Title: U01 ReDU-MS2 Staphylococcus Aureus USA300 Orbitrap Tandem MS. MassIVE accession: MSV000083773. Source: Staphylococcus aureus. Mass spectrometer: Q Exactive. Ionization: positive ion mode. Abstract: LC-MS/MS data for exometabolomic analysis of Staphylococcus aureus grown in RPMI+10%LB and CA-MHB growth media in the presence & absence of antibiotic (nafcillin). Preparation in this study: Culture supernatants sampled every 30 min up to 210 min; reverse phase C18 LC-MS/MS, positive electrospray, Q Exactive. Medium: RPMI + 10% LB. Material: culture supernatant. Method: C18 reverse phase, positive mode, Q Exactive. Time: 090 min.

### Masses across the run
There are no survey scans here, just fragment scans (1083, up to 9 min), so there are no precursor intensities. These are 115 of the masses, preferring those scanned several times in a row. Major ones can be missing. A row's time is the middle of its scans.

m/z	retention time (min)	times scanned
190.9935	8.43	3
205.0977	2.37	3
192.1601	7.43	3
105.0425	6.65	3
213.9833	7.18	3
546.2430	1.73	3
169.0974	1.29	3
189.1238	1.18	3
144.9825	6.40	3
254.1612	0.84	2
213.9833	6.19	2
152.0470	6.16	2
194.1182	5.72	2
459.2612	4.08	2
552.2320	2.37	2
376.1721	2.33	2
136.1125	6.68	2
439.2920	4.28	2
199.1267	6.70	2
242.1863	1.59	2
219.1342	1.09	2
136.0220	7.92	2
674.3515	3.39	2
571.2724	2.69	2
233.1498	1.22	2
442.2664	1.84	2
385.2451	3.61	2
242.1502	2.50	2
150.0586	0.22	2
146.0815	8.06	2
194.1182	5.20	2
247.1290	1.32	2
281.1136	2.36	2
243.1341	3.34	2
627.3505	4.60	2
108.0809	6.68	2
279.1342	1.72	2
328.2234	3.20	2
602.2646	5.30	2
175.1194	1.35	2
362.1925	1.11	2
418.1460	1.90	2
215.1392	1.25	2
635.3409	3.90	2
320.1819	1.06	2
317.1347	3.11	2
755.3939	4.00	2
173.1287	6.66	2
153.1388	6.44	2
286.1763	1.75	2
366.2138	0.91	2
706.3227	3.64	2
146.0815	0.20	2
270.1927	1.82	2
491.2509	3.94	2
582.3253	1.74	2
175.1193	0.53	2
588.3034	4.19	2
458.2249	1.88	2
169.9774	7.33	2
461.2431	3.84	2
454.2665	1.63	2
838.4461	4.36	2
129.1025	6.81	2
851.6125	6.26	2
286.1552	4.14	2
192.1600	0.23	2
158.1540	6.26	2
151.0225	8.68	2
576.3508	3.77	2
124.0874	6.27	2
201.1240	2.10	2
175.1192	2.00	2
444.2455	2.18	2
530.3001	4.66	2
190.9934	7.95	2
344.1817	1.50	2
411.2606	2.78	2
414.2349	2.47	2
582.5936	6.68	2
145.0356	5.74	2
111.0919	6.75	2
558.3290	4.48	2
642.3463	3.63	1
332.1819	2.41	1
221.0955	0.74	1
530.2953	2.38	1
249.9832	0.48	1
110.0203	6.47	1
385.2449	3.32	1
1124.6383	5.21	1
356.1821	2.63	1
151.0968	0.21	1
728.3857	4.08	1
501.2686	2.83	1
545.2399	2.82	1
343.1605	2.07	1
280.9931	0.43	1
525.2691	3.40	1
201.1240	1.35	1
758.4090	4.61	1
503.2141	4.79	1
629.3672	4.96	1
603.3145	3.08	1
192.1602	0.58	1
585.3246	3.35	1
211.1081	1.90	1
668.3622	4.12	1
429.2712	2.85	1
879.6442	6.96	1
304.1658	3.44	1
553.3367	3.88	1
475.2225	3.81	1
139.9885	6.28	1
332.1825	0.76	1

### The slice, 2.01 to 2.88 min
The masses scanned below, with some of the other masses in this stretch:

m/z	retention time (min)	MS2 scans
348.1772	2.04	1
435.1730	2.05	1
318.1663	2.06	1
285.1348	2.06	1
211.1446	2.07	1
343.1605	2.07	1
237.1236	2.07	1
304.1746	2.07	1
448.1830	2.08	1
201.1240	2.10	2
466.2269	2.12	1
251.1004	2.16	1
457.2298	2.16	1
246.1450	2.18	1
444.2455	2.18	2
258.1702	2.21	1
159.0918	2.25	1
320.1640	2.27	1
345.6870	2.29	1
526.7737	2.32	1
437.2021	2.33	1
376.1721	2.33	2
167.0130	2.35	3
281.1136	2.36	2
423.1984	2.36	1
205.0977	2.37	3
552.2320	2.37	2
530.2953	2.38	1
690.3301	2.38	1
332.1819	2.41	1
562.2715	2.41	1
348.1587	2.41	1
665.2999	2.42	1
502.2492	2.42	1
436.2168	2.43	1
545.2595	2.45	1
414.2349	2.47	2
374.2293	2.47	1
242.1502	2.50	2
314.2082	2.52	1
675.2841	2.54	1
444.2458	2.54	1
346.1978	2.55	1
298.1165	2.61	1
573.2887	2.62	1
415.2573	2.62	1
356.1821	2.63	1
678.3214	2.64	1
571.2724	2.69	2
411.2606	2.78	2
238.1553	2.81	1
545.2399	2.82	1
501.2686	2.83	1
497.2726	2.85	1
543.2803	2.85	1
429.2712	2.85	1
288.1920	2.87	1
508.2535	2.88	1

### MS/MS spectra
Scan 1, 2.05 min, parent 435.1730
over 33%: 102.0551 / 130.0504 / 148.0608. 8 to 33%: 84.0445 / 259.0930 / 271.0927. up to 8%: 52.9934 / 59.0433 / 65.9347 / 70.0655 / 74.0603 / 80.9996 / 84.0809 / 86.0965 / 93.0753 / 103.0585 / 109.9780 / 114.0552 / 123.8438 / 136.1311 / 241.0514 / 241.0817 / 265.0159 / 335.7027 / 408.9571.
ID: Tentative composition C16H27N4O10+. Confidence 0.66.
Assigned peaks: 70.0655: C4H8N+ | 84.0445: C4H6NO+ | 102.0551: C4H8NO2+ | 114.0552: C5H8NO2+ | 130.0504: C5H8NO3+ | 148.0608: C5H10NO4+ | 241.0817: C10H13N2O5+ | 259.0930: C10H15N2O6+ | 271.0927: C11H15N2O6+

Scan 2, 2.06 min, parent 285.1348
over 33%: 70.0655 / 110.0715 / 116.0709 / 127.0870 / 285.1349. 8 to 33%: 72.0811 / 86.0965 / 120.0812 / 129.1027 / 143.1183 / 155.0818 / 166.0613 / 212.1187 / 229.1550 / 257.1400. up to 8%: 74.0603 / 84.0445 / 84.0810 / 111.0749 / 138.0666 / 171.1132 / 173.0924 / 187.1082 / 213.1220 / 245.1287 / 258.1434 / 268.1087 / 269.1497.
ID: Tentatively CYCLO(-HIS-PHE), O=C1NC(Cc2cnc[nH]2)C(=O)NC1Cc1ccccc1 or a related isomer (C15H16N4O2, [M+H]+). Confidence 0.60.
Assigned peaks: 70.0655: C4H8N+ | 72.0811: C4H10N+ | 74.0603: C3H8NO+ | 84.0810: C5H10N+ | 86.0965: C5H12N+ | 110.0715: C5H8N3+ | 116.0709: C5H10NO2+ | 120.0812: C8H10N+ | 127.0870: C6H11N2O+ | 155.0818: C7H11N2O2+ | 166.0613: C7H8N3O2+ | 212.1187: C13H14N3+ | 257.1400: C14H17N4O+ | 268.1087: C15H14N3O2+ | 285.1349: precursor

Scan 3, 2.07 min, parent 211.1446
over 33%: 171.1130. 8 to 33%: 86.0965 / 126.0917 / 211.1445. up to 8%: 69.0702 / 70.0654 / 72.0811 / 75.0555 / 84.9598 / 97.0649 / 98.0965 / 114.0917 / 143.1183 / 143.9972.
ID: Tentative composition C11H19N2O2+. Confidence 0.82.
Assigned peaks: 86.0965: C5H12N+ | 97.0649: C6H9O+ | 114.0917: C6H12NO+ | 126.0917: C7H12NO+ | 171.1130: C8H15N2O2+ | 211.1445: precursor

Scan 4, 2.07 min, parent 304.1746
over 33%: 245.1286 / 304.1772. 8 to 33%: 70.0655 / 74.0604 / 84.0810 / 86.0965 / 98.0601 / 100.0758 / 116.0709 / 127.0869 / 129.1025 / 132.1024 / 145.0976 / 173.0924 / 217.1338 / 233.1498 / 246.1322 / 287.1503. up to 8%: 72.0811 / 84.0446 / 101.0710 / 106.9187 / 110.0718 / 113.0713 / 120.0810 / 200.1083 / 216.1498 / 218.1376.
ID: Tentative composition C15H22N5O2+. Confidence 0.71.
Assigned peaks: 70.0655: C4H8N+ | 72.0811: C4H10N+ | 74.0604: C3H8NO+ | 84.0446: C4H6NO+ | 84.0810: C5H10N+ | 86.0965: C5H12N+ | 98.0601: C5H8NO+ | 100.0758: C5H10NO+ | 116.0709: C5H10NO2+ | 127.0869: C6H11N2O+ | 129.1025: C6H13N2O+ | 132.1024: C6H14NO2+ | 145.0976: C6H13N2O2+ | 217.1338: C13H17N2O+ | 245.1286: C14H17N2O2+ | 287.1503: C15H19N4O2+ | 304.1772: precursor

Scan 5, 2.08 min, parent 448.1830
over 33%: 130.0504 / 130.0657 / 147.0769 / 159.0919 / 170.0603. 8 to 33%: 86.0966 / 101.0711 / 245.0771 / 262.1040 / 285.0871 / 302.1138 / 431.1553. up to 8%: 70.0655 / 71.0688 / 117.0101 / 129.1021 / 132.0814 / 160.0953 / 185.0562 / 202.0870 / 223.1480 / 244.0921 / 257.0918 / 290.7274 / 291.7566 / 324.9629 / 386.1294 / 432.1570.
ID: Tentatively NC(=O)CCC(NC(=O)C(CC(=O)O)NC(=O)C(N)Cc1c[nH]c2ccccc12)C(=O)O or a related isomer (C20H25N5O7, [M+H]+). Confidence 0.70.
Assigned peaks: 70.0655: C4H8N+ | 86.0966: C5H12N+ | 101.0711: C4H9N2O+ | 129.1021: C6H13N2O+ | 130.0504: C5H8NO3+ | 130.0657: C9H8N+ | 132.0814: C9H10N+ | 147.0769: C5H11N2O3+ | 159.0919: C10H11N2+ | 170.0603: C11H8NO+ | 185.0562: C7H9N2O4+ | 202.0870: C12H12NO2+ | 223.1480: C17H19+ | 245.0771: C9H13N2O6+ | 257.0918: C14H13N2O3+ | 262.1040: C9H16N3O6+ | 285.0871: C15H13N2O4+ | 302.1138: C15H16N3O4+ | 431.1553: C20H23N4O7+

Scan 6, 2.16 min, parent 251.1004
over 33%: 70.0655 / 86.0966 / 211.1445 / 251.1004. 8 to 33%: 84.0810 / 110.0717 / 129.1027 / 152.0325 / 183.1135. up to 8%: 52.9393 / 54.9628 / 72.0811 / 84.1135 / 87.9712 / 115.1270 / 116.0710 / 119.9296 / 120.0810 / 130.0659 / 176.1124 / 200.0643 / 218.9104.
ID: Composition C10H16N2NaO4+; not identified further. This ion alone may not settle the call.

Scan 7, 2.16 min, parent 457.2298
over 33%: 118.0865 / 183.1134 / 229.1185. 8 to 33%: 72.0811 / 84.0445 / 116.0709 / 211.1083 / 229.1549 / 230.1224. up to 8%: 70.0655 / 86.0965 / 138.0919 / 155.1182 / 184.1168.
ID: Tentative composition C20H33N4O8+. Confidence 0.58.
Assigned peaks: 72.0811: C4H10N+ | 84.0445: C4H6NO+ | 86.0965: C5H12N+ | 116.0709: C5H10NO2+ | 118.0865: C5H12NO2+ | 183.1134: C9H15N2O2+ | 211.1083: C10H15N2O3+ | 229.1185: C10H17N2O4+ | 229.1549: C11H21N2O3+

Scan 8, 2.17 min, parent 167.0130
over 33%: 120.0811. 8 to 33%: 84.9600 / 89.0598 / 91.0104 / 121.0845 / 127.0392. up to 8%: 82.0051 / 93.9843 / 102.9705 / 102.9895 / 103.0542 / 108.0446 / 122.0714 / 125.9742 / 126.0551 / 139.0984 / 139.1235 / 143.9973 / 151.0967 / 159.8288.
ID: No confident formula. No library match.

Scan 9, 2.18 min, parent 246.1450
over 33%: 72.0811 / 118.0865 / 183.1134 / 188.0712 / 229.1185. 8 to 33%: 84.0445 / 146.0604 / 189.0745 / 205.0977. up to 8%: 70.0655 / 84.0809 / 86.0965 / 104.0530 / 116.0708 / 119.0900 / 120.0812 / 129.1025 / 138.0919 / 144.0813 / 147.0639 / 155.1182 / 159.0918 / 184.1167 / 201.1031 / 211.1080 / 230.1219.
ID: Tentative composition C10H20N3O4+. Confidence 0.63.
Assigned peaks: 70.0655: C4H8N+ | 72.0811: C4H10N+ | 84.0445: C4H6NO+ | 116.0708: C5H10NO2+ | 118.0865: C5H12NO2+ | 129.1025: C6H13N2O+ | 138.0919: C8H12NO+ | 146.0604: C9H8NO+ | 155.1182: C8H15N2O+ | 183.1134: C9H15N2O2+ | 211.1080: C10H15N2O3+ | 229.1185: C10H17N2O4+
Possible structures for C10H16N2O4 [M+NH4]+ (probability): Pyroglutamylvaline, CC(C)C(NC(=O)C1CCC(=O)N1)C(=O)O (0.13) | not listed (0.87)

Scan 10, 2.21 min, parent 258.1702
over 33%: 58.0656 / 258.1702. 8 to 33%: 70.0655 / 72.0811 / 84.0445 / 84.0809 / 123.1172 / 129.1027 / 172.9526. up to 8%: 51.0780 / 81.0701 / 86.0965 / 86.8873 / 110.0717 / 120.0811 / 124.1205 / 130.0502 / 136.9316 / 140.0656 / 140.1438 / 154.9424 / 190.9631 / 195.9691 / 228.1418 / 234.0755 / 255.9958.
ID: Tentative composition C13H24NO4+. The call may need more than this one scan. Confidence 0.77.
Assigned peaks: 58.0656: C3H8N+ | 70.0655: C4H8N+ | 72.0811: C4H10N+ | 81.0701: C6H9+ | 84.0445: C4H6NO+ | 84.0809: C5H10N+ | 86.0965: C5H12N+ | 123.1172: C9H15+ | 130.0502: C5H8NO3+ | 140.1438: C9H18N+ | 258.1702: precursor
Possible structures for C13H23NO4 [M+H]+ (probability): 4-oxo-4-(2,2,6,6-tetramethylpiperidin-4-yl)oxybutanoic acid, CC1(C)CC(OC(=O)CCC(=O)O)CC(C)(C)N1 (0.32) | COC(=O)CC(=O)OC1CC(C)(C)NC(C)(C)C1 (0.05) | not listed (0.63)

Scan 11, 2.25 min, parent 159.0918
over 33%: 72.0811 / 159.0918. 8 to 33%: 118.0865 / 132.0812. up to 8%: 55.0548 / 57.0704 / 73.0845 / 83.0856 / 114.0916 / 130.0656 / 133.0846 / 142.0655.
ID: Composition C10H11N2+; not identified further.

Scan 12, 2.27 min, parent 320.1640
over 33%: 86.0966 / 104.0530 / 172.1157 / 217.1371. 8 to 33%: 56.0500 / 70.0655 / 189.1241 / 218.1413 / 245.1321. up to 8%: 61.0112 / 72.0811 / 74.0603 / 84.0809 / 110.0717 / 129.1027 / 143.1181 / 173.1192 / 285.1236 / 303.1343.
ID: Tentatively Met-Leu-Gly, CSCCC(N)C(=O)NC(CC(C)C)C(=O)NCC(=O)O or a related isomer (C13H25N3O4S, [M+H]+). Confidence 0.51.
Assigned peaks: 56.0500: C3H6N+ | 61.0112: C2H5S+ | 70.0655: C4H8N+ | 72.0811: C4H10N+ | 84.0809: C5H10N+ | 86.0966: C5H12N+ | 104.0530: C4H10NS+ | 110.0717: C5H8N3+ | 129.1027: C6H13N2O+ | 172.1157: C9H18NS+ | 189.1241: C8H17N2O3+ | 217.1371: C10H21N2OS+ | 245.1321: C11H21N2O2S+
Possible structures for C13H25N3O4S [M+H]+ (probability): Met-Leu-Gly, CSCCC(N)C(=O)NC(CC(C)C)C(=O)NCC(=O)O (0.19) | Met-Ile-Gly, CCC(C)C(NC(=O)C(N)CCSC)C(=O)NCC(=O)O (0.11) | not listed (0.70)

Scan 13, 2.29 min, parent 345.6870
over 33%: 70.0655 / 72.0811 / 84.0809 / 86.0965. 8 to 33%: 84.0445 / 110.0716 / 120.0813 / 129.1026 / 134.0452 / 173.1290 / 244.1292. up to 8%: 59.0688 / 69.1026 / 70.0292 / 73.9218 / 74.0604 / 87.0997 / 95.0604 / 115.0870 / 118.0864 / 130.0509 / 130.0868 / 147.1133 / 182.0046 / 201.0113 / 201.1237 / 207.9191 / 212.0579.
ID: Small ions: 130.0868 C6H12NO2+, 129.1026 C6H13N2O+, 120.0813 C8H10N+, 118.0864 C5H12NO2+, 110.0716 C5H8N3+, 95.0604 C5H7N2+, 86.0965 C5H12N+, 84.0809 C5H10N+, 84.0445 C4H6NO+, 72.0811 C4H10N+, 70.0655 C4H8N+, 70.0292 C3H4NO+. Possible markers: 86.0965 (leucine or isoleucine immonium), 84.0809 (lysine or pipecolate immonium), 70.0655 (proline immonium). No confident formula. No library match.

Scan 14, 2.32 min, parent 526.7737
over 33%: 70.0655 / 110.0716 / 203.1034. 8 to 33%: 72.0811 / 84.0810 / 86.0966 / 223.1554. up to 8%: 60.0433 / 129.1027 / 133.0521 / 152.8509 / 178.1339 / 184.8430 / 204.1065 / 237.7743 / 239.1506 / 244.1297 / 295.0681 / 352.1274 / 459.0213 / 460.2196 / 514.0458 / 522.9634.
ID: Small ions: 129.1027 C6H13N2O+, 110.0716 C5H8N3+, 86.0966 C5H12N+, 84.0810 C5H10N+, 72.0811 C4H10N+, 70.0655 C4H8N+. Possible markers: 110.0716 (histidine immonium), 86.0966 (leucine or isoleucine immonium), 70.0655 (proline immonium). No confident formula. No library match.

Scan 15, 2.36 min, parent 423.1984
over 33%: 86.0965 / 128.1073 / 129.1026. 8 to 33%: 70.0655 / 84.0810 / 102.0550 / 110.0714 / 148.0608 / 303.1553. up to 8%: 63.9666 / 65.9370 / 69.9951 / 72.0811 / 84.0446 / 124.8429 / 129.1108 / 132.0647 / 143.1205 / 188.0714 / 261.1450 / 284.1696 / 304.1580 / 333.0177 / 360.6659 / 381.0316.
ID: Tentatively N-Fructosyl isoleucylglutamate, CCC(C)C(NCC1(O)OCC(O)C(O)C1O)C(=O)NC(CCC(=O)O)C(=O)O or a related isomer (C17H30N2O10, [M+H]+). Confidence 0.52. Class: Carboxylic acids and derivatives.
Assigned peaks: 70.0655: C4H8N+ | 72.0811: C4H10N+ | 84.0446: C4H6NO+ | 84.0810: C5H10N+ | 86.0965: C5H12N+ | 102.0550: C4H8NO2+ | 128.1073: C7H14NO+ | 129.1026: C6H13N2O+ | 148.0608: C5H10NO4+ | 188.0714: C11H10NO2+ | 261.1450: C11H21N2O5+ | 303.1553: C13H23N2O6+
Possible structures for C17H30N2O10 [M+H]+ (probability): N-Fructosyl isoleucylglutamate, CCC(C)C(NCC1(O)OCC(O)C(O)C1O)C(=O)NC(CCC(=O)O)C(=O)O (0.16) | not listed (0.84)

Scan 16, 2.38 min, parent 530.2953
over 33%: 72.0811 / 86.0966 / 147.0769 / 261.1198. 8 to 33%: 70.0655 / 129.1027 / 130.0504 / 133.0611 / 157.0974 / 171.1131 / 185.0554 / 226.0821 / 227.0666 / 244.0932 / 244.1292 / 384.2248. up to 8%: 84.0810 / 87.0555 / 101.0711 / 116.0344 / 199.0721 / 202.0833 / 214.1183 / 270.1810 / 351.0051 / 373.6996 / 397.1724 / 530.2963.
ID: Tentatively CCC(C)C(N)C(=O)NCC(=O)NC(C(=O)NC(CC(N)=O)C(=O)NC(CCC(N)=O)C(=O)O)C(C)C or a related isomer (C22H39N7O8, [M+H]+). Confidence 0.51.
Assigned peaks: 70.0655: C4H8N+ | 72.0811: C4H10N+ | 84.0810: C5H10N+ | 86.0966: C5H12N+ | 87.0555: C3H7N2O+ | 101.0711: C4H9N2O+ | 116.0344: C4H6NO3+ | 129.1027: C6H13N2O+ | 130.0504: C5H8NO3+ | 133.0611: C4H9N2O3+ | 147.0769: C5H11N2O3+ | 157.0974: C7H13N2O2+ | 171.1131: C8H15N2O2+ | 185.0554: C7H9N2O4+ | 214.1183: C9H16N3O3+ | 226.0821: C9H12N3O4+ | 227.0666: C9H11N2O5+ | 244.0932: C9H14N3O5+ | 244.1292: C10H18N3O4+ | 261.1198: C9H17N4O5+ | 270.1810: C13H24N3O3+ | 384.2248: C17H30N5O5+ | 397.1724: C17H25N4O7+ | 530.2963: precursor
Possible structures for C22H39N7O8 [M+H]+ (probability): CCC(C)C(N)C(=O)NCC(=O)NC(C(=O)NC(CC(N)=O)C(=O)NC(CCC(N)=O)C(=O)O)C(C)C (0.31) | not listed (0.69)

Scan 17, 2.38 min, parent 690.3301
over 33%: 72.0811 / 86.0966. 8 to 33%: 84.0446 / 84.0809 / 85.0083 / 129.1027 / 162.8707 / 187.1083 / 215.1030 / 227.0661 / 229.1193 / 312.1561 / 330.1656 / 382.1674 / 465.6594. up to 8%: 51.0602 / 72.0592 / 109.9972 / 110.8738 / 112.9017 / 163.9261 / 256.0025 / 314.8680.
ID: Ion C28H48N7O13+, likely [M+H]+ of C28H47N7O13; structure open. A better scan would help confirm this. Confidence 0.90.
Assigned peaks: 72.0811: C4H10N+ | 84.0446: C4H6NO+ | 84.0809: C5H10N+ | 86.0966: C5H12N+ | 129.1027: C6H13N2O+ | 187.1083: C8H15N2O3+ | 215.1030: C9H15N2O4+ | 227.0661: C9H11N2O5+ | 312.1561: C14H22N3O5+ | 382.1674: C11H24N7O8+

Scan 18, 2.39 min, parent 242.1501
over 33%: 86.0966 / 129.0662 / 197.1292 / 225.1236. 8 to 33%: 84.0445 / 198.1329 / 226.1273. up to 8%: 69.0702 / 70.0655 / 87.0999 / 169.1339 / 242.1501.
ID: Tentatively CC(C)CC1NC(=O)C(CCC(N)=O)NC1=O or a related isomer (C11H19N3O3, [M+H]+). Confidence 0.63.
Assigned peaks: 69.0702: C5H9+ | 70.0655: C4H8N+ | 84.0445: C4H6NO+ | 86.0966: C5H12N+ | 129.0662: C5H9N2O2+ | 169.1339: C9H17N2O+ | 197.1292: C10H17N2O2+ | 225.1236: C11H17N2O3+ | 242.1501: precursor

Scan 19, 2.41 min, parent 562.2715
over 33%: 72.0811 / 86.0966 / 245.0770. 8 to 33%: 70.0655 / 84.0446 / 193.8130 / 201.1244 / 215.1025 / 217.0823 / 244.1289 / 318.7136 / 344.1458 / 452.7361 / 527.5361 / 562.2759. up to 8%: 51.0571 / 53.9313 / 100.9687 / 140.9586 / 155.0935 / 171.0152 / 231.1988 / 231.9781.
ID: Ion C23H40N5O11+, likely [M+H]+ of C23H39N5O11; structure open. Confidence 0.89.
Assigned peaks: 70.0655: C4H8N+ | 72.0811: C4H10N+ | 84.0446: C4H6NO+ | 86.0966: C5H12N+ | 155.0935: C6H11N4O+ | 171.0152: C4H3N4O4+ | 201.1244: C9H17N2O3+ | 215.1025: C9H15N2O4+ | 217.0823: C8H13N2O5+ | 244.1289: C10H18N3O4+ | 245.0770: C9H13N2O6+ | 344.1458: C14H22N3O7+ | 562.2759: precursor

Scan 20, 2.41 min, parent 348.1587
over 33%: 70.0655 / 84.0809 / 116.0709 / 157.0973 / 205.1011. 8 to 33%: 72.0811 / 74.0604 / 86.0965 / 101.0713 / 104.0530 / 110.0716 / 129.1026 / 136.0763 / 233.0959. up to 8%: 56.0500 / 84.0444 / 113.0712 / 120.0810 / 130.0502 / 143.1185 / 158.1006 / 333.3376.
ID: Tentatively Thr-Met-Pro, CSCCC(NC(=O)C(N)C(C)O)C(=O)N1CCCC1C(=O)O or a related isomer (C14H25N3O5S, [M+H]+). Confidence 0.50.
Assigned peaks: 56.0500: C3H6N+ | 70.0655: C4H8N+ | 72.0811: C4H10N+ | 74.0604: C3H8NO+ | 84.0444: C4H6NO+ | 84.0809: C5H10N+ | 86.0965: C5H12N+ | 101.0713: C4H9N2O+ | 104.0530: C4H10NS+ | 110.0716: C5H8N3+ | 113.0712: C5H9N2O+ | 116.0709: C5H10NO2+ | 120.0810: C8H10N+ | 129.1026: C6H13N2O+ | 130.0502: C5H8NO3+ | 136.0763: C8H10NO+ | 143.1185: C7H15N2O+ | 157.0973: C7H13N2O2+ | 205.1011: C8H17N2O2S+ | 233.0959: C9H17N2O3S+

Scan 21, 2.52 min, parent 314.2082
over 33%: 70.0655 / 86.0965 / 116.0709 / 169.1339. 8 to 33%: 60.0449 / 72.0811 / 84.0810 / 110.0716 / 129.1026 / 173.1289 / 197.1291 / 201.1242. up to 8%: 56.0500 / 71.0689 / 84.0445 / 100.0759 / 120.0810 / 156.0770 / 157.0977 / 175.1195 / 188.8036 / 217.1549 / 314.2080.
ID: Tentatively Pro-Val-Val, CC(C)C(NC(=O)C(NC(=O)C1CCCN1)C(C)C)C(=O)O or a related isomer (C15H27N3O4, [M+H]+). Confidence 0.60.
Assigned peaks: 60.0449: C2H6NO+ | 70.0655: C4H8N+ | 72.0811: C4H10N+ | 84.0810: C5H10N+ | 86.0965: C5H12N+ | 110.0716: C5H8N3+ | 116.0709: C5H10NO2+ | 129.1026: C6H13N2O+ | 169.1339: C9H17N2O+ | 173.1289: C8H17N2O2+ | 197.1291: C10H17N2O2+ | 201.1242: C9H17N2O3+ | 314.2080: precursor

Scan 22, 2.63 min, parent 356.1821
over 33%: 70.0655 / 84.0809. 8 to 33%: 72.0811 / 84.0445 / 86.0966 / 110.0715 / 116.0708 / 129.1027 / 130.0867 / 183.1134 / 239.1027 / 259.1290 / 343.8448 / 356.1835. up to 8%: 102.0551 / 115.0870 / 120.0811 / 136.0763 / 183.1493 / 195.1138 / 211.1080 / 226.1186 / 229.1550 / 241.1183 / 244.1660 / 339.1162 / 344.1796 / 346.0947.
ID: Ion C16H26N3O6+, likely [M+H]+ of C16H25N3O6; structure open. Confidence 0.89.
Assigned peaks: 70.0655: C4H8N+ | 72.0811: C4H10N+ | 84.0445: C4H6NO+ | 84.0809: C5H10N+ | 86.0966: C5H12N+ | 110.0715: C5H8N3+ | 116.0708: C5H10NO2+ | 129.1027: C6H13N2O+ | 130.0867: C6H12NO2+ | 183.1134: C9H15N2O2+ | 229.1550: C11H21N2O3+ | 239.1027: C11H15N2O4+ | 259.1290: C11H19N2O5+ | 356.1835: precursor

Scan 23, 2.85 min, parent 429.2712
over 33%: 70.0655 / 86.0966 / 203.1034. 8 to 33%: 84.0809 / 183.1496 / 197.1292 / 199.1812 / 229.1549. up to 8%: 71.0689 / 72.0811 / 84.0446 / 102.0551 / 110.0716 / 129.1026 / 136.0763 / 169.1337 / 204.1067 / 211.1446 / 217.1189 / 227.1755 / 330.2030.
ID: Ion C20H37N4O6+, likely [M+H]+ of C20H36N4O6; structure open. Confidence 0.87.
Assigned peaks: 70.0655: C4H8N+ | 72.0811: C4H10N+ | 84.0446: C4H6NO+ | 84.0809: C5H10N+ | 86.0966: C5H12N+ | 110.0716: C5H8N3+ | 129.1026: C6H13N2O+ | 136.0763: C8H10NO+ | 169.1337: C9H17N2O+ | 183.1496: C10H19N2O+ | 197.1292: C10H17N2O2+ | 199.1812: C11H23N2O+ | 203.1034: C8H15N2O4+ | 211.1446: C11H19N2O2+ | 229.1549: C11H21N2O3+

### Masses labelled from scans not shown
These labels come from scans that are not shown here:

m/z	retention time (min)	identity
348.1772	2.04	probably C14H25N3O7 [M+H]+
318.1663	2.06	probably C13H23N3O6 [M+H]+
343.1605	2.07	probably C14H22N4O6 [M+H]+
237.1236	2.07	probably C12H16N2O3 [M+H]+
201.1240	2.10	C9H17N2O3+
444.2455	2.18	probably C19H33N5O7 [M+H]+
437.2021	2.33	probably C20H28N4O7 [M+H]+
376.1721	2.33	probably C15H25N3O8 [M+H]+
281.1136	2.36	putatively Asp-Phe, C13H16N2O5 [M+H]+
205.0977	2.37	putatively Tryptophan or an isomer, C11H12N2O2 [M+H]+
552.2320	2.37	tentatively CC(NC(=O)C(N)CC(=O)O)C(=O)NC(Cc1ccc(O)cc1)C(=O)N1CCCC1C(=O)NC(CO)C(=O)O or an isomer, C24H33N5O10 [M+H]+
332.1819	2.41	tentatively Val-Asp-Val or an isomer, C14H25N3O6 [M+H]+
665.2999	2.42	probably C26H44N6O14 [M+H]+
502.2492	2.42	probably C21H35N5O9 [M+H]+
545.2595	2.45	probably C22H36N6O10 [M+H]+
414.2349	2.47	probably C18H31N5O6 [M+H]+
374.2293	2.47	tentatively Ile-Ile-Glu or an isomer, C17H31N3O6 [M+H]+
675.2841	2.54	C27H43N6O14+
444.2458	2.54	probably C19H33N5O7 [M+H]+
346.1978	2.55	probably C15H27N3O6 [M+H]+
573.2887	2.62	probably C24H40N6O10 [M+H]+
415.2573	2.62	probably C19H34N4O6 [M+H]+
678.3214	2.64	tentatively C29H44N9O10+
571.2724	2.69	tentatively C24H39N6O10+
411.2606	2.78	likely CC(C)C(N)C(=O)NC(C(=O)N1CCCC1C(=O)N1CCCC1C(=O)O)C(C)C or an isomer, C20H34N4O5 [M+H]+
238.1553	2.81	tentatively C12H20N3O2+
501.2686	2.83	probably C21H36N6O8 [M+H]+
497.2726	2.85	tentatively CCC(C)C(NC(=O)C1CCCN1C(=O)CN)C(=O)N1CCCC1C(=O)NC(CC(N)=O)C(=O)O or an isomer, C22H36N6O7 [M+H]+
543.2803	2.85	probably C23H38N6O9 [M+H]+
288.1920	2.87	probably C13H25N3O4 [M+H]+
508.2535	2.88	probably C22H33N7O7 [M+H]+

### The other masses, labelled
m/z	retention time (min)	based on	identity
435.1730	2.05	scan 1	tentatively C16H27N4O10+
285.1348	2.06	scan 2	tentatively CYCLO(-HIS-PHE) or an isomer, C15H16N4O2 [M+H]+
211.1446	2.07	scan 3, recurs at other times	tentatively C11H19N2O2+ (perhaps background, or a peak's tail)
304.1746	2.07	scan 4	tentatively C15H22N5O2+
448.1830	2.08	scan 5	tentatively NC(=O)CCC(NC(=O)C(CC(=O)O)NC(=O)C(N)Cc1c[nH]c2ccccc12)C(=O)O or an isomer, C20H25N5O7 [M+H]+
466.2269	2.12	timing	probably [M+Na]+ of the molecule that gives 444.2455 (C19H33N5O7)
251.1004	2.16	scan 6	probably C10H16N2NaO4+
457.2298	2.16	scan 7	tentatively C20H33N4O8+
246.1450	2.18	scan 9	tentatively C10H20N3O4+
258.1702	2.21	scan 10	tentatively C13H24NO4+
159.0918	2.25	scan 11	probably C10H11N2+
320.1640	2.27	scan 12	tentatively Met-Leu-Gly or an isomer, C13H25N3O4S [M+H]+
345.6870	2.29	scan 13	unknown
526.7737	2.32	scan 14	unknown
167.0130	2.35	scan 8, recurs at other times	unknown (perhaps background, or a peak's tail)
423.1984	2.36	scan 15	tentatively N-Fructosyl isoleucylglutamate or an isomer, C17H30N2O10 [M+H]+
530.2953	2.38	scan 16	tentatively CCC(C)C(N)C(=O)NCC(=O)NC(C(=O)NC(CC(N)=O)C(=O)NC(CCC(N)=O)C(=O)O)C(C)C or an isomer, C22H39N7O8 [M+H]+
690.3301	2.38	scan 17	probably C28H47N7O13 [M+H]+
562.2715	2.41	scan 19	probably C23H39N5O11 [M+H]+
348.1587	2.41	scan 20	tentatively Thr-Met-Pro or an isomer, C14H25N3O5S [M+H]+
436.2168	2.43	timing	probably [M+Na]+ of the molecule that gives 414.2349 (C18H31N5O6)
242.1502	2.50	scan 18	tentatively CC(C)CC1NC(=O)C(CCC(N)=O)NC1=O or an isomer, C11H19N3O3 [M+H]+
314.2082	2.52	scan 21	tentatively Pro-Val-Val or an isomer, C15H27N3O4 [M+H]+
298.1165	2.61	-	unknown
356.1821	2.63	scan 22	probably C16H25N3O6 [M+H]+
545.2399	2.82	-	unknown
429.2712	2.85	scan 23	probably C20H36N4O6 [M+H]+

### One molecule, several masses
- At 2.18 min, 2 masses probably come from one molecule, C19H33N5O7: 444.2455 [M+H]+ and 466.2269 [M+Na]+.
- At 2.47 min, 2 masses probably come from one molecule, C18H31N5O6: 414.2349 [M+H]+ and 436.2168 [M+Na]+.